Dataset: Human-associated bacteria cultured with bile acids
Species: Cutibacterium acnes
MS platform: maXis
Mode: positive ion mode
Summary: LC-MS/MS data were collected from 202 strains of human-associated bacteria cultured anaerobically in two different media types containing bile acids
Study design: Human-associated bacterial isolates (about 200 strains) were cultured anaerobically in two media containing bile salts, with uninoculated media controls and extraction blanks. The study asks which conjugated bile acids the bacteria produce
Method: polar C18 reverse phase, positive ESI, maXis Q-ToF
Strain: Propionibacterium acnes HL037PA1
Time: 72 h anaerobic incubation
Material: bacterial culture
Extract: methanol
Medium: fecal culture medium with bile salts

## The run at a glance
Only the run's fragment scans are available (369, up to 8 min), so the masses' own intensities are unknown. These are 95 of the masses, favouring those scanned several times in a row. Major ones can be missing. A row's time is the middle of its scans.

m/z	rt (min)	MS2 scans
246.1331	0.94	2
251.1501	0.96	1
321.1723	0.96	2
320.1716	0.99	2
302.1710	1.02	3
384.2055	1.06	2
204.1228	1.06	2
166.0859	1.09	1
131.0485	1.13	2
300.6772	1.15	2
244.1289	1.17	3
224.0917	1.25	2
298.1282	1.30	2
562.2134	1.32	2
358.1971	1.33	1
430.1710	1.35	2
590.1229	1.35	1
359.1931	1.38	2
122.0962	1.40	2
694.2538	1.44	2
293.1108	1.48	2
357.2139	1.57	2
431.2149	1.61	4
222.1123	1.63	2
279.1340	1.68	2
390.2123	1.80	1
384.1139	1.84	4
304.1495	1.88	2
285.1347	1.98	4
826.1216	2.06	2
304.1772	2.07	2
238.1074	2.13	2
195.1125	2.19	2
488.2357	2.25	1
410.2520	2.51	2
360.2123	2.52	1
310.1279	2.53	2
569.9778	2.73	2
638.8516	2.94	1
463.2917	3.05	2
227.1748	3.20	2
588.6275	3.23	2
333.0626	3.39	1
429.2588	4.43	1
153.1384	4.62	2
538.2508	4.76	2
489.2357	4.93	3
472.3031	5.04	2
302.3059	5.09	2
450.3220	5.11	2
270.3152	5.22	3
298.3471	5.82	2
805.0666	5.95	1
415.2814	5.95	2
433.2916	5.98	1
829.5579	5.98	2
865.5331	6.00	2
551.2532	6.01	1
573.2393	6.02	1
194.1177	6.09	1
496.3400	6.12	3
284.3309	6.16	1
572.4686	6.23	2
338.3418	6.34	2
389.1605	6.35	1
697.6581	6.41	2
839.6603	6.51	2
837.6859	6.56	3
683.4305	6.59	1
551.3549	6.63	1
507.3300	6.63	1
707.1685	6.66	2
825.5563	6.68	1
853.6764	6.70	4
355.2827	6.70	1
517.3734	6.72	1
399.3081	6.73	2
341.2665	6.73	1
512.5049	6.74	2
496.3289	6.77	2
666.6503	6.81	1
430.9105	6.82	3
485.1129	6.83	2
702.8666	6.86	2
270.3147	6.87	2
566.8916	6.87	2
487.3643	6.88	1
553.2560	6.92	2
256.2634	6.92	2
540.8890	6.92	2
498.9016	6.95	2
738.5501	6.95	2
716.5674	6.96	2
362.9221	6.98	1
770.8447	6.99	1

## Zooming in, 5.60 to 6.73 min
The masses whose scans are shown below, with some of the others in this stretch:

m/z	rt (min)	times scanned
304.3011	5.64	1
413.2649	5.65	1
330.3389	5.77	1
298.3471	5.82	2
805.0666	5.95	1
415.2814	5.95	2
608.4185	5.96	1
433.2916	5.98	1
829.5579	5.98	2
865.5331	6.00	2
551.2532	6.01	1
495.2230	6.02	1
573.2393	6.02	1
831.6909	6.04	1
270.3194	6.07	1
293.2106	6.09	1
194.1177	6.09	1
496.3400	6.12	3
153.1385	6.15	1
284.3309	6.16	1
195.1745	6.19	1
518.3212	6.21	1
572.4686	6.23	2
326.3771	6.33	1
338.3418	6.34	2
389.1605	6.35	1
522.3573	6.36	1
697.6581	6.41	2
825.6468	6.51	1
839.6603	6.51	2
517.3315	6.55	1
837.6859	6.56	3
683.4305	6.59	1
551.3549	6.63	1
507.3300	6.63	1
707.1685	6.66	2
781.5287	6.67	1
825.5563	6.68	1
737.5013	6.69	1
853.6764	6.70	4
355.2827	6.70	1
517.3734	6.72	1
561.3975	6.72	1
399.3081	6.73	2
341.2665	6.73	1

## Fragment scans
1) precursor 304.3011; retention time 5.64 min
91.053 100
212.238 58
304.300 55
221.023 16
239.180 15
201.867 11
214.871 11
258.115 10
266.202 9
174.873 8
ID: Best ion formula, uncertain: C21H38N+.

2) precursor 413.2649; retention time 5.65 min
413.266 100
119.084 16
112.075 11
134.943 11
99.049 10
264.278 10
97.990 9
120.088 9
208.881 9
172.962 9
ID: Best ion formula, uncertain: C24H38NaO4+. A better scan would help confirm this.

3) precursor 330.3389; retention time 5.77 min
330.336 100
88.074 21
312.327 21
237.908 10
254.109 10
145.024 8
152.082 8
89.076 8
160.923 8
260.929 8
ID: Best ion formula, uncertain: C20H44NO2+. A better scan would help confirm this.

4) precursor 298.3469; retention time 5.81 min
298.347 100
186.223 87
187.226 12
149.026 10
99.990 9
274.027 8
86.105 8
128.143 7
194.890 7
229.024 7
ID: Small ions: 128.143 C8H18N+.

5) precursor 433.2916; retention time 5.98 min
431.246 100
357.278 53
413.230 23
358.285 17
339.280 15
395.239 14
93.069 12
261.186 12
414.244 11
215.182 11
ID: Best ion formula, uncertain: C24H42NaO5+. This ion alone may not settle the call. Much of the strong signal is not assigned to this ion.

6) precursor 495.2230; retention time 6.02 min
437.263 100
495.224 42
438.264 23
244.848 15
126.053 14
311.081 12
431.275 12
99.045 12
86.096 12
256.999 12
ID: Small ions: 86.096 C5H12N+.

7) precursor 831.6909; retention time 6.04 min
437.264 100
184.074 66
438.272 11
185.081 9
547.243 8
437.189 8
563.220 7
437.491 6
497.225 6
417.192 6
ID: Best ion formula, uncertain: C47H96N2O7P+. A better scan would help confirm this.
Peaks: 185.081 C9H13O4+

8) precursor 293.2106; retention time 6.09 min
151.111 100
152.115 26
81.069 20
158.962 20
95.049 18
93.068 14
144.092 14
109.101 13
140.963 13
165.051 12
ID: Best ion formula, uncertain: C18H29O3+. Much of the strong signal is not assigned to this ion.

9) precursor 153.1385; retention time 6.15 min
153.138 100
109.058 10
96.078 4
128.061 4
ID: Best ion formula, uncertain: C9H17N2+.

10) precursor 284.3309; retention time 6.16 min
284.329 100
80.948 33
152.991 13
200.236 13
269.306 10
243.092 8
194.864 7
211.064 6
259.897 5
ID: Best ion formula, uncertain: C19H42N+. A better scan would help confirm this.

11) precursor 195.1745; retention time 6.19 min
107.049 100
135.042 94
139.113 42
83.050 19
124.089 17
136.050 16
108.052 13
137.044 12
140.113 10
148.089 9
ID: C13H23O+; most likely C13H22O as [M+H]+. No structure assigned.

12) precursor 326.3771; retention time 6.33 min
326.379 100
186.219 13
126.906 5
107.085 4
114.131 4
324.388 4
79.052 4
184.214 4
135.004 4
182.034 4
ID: Small ions: 107.085 C8H11+.

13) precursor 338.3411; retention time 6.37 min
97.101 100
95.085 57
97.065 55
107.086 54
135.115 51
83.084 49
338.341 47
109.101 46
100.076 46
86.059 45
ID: C22H44NO+; most likely C22H43NO as [M+H]+. No structure assigned.
Peaks: 86.059 C4H8NO+ | 95.085 C7H11+ | 97.065 C6H9O+ | 97.101 C7H13+ | 100.076 C5H10NO+ | 109.101 C8H13+ | 135.115 C10H15+ | 338.341 precursor

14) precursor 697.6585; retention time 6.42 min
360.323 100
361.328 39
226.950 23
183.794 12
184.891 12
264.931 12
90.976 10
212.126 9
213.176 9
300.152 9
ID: Elutes with scan 13, and together they fit one molecule, C22H43NO, as [M+H]+ there and [2M+Na]+ here. That would make the ion C44H86N2NaO2+.

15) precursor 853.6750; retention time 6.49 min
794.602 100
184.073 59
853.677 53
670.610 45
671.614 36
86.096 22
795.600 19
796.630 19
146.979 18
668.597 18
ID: A weak lead: SM 42:1;O3, C47H95N2O7P, [M+Na]+. A better scan would help confirm this.
Peaks: 86.096 C5H12N+ | 668.597 C44H78NO3+ | 794.602 C44H86NNaO7P+ | 853.677 precursor

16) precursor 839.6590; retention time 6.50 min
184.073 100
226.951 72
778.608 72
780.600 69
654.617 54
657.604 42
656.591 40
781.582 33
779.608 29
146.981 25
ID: Best ion formula, uncertain: C46H93N2NaO7P+.
Peaks: 146.981 C2H5NaO4P+ | 654.617 C44H80NO2+ | 778.608 C44H86NNaO6P+ | 781.582 C42H83N2NaO7P+

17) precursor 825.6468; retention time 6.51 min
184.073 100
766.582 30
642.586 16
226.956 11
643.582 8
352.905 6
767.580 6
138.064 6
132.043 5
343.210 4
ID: Best ion formula, uncertain: C47H90N2O7P+.
Peaks: 184.073 C5H15NO4P+ | 766.582 C45H83O7P+•

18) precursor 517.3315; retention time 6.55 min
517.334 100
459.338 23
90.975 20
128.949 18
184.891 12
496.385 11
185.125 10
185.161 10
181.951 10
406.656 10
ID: No annotation.

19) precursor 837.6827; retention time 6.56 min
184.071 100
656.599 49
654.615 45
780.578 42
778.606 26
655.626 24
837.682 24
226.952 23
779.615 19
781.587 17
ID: Best ion formula, uncertain: C47H95N2NaO6P+.
Peaks: 778.606 C44H86NNaO6P+ | 837.682 precursor

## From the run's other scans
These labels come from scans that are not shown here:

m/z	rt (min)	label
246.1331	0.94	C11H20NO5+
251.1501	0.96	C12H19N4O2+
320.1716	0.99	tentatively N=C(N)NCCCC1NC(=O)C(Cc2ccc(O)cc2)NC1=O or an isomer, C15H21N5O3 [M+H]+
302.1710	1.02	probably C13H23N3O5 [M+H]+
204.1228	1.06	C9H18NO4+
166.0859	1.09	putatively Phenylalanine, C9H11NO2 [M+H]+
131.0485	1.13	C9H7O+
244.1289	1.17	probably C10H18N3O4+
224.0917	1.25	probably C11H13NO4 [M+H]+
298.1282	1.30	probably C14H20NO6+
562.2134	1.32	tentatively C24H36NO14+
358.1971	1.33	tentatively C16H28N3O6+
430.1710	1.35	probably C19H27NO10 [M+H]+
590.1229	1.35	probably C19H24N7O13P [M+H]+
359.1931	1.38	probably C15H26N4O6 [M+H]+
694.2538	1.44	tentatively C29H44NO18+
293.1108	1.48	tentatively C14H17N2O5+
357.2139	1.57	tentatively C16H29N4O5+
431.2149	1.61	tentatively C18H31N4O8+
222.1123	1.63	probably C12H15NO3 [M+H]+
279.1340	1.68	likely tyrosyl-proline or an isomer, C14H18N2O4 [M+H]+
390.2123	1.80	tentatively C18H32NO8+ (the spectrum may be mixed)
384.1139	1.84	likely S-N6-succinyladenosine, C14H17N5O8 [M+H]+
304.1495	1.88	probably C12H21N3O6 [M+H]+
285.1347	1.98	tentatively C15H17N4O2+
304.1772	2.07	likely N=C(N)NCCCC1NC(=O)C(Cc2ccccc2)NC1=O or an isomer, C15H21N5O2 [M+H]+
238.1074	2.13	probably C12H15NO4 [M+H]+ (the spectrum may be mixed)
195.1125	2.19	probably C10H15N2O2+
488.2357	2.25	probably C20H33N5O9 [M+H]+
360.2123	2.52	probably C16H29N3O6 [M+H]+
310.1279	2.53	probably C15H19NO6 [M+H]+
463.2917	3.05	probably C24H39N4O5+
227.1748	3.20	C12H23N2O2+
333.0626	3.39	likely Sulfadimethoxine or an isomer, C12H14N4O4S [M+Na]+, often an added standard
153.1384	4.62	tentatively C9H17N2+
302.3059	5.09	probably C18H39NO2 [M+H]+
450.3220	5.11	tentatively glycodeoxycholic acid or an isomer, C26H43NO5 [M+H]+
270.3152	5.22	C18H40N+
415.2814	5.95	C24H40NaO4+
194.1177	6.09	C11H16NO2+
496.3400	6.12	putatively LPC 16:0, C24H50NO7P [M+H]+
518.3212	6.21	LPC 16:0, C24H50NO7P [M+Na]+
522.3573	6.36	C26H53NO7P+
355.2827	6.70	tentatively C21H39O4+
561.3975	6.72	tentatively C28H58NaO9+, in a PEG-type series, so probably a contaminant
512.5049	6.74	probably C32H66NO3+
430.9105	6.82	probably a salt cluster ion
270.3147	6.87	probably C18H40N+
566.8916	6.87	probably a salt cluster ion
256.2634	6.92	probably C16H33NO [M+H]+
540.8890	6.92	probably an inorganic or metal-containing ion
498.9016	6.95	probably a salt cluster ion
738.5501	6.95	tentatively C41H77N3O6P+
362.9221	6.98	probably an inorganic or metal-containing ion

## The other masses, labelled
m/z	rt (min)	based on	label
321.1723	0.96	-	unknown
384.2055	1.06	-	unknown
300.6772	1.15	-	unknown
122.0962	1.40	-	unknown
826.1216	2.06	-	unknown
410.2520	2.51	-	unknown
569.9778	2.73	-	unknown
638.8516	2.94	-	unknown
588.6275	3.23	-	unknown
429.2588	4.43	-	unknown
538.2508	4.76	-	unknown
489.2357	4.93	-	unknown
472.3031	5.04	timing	probably [M+Na]+ of the molecule that gives 450.3220 (tentatively glycodeoxycholic acid or an isomer)
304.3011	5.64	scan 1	tentatively C21H38N+
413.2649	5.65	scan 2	tentatively C24H38NaO4+
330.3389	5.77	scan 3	tentatively C20H44NO2+
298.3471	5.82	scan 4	unknown
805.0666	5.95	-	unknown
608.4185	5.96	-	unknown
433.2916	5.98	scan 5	tentatively C24H42NaO5+ (the spectrum may be mixed)
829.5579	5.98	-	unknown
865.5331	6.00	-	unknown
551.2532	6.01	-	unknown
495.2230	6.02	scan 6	unknown
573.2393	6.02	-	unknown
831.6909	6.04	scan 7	tentatively C47H96N2O7P+
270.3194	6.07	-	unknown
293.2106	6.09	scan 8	tentatively C18H29O3+ (the spectrum may be mixed)
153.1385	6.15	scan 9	tentatively C9H17N2+
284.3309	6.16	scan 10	tentatively C19H42N+
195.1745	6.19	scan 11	probably C13H22O [M+H]+
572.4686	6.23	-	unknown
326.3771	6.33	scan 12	unknown
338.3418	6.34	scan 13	probably C22H43NO [M+H]+
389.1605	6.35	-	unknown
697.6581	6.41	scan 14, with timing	probably [2M+Na]+ of the molecule that gives 338.3418 (C22H43NO)
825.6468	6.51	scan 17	tentatively C47H90N2O7P+
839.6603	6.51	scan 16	tentatively C46H93N2NaO7P+
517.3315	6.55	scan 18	unknown
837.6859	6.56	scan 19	tentatively C47H95N2NaO6P+
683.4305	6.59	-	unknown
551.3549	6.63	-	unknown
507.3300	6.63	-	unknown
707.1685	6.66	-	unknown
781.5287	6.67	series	probably a PEG-type polymer or detergent, one of a series with steps of C2H4O
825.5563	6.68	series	probably a PEG-type polymer or detergent, one of a series with steps of C2H4O
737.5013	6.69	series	probably a PEG-type polymer or detergent, one of a series with steps of C2H4O
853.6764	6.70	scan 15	tentatively SM 42:1;O3, C47H95N2O7P [M+Na]+
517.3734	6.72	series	probably a PEG-type polymer or detergent, one of a series with steps of C2H4O
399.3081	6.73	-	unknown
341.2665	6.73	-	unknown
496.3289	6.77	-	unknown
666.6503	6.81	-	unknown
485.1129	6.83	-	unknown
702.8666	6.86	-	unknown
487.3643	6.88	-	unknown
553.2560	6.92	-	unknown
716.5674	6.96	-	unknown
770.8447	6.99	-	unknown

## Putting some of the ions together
- At 5.11 min, 2 masses probably come from one molecule, tentatively glycodeoxycholic acid or an isomer (C26H43NO5): 450.3220 [M+H]+ and 472.3031 [M+Na]+.
- At 6.34 min, 2 masses probably come from one molecule, C22H43NO: 338.3418 [M+H]+ and 697.6581 [2M+Na]+.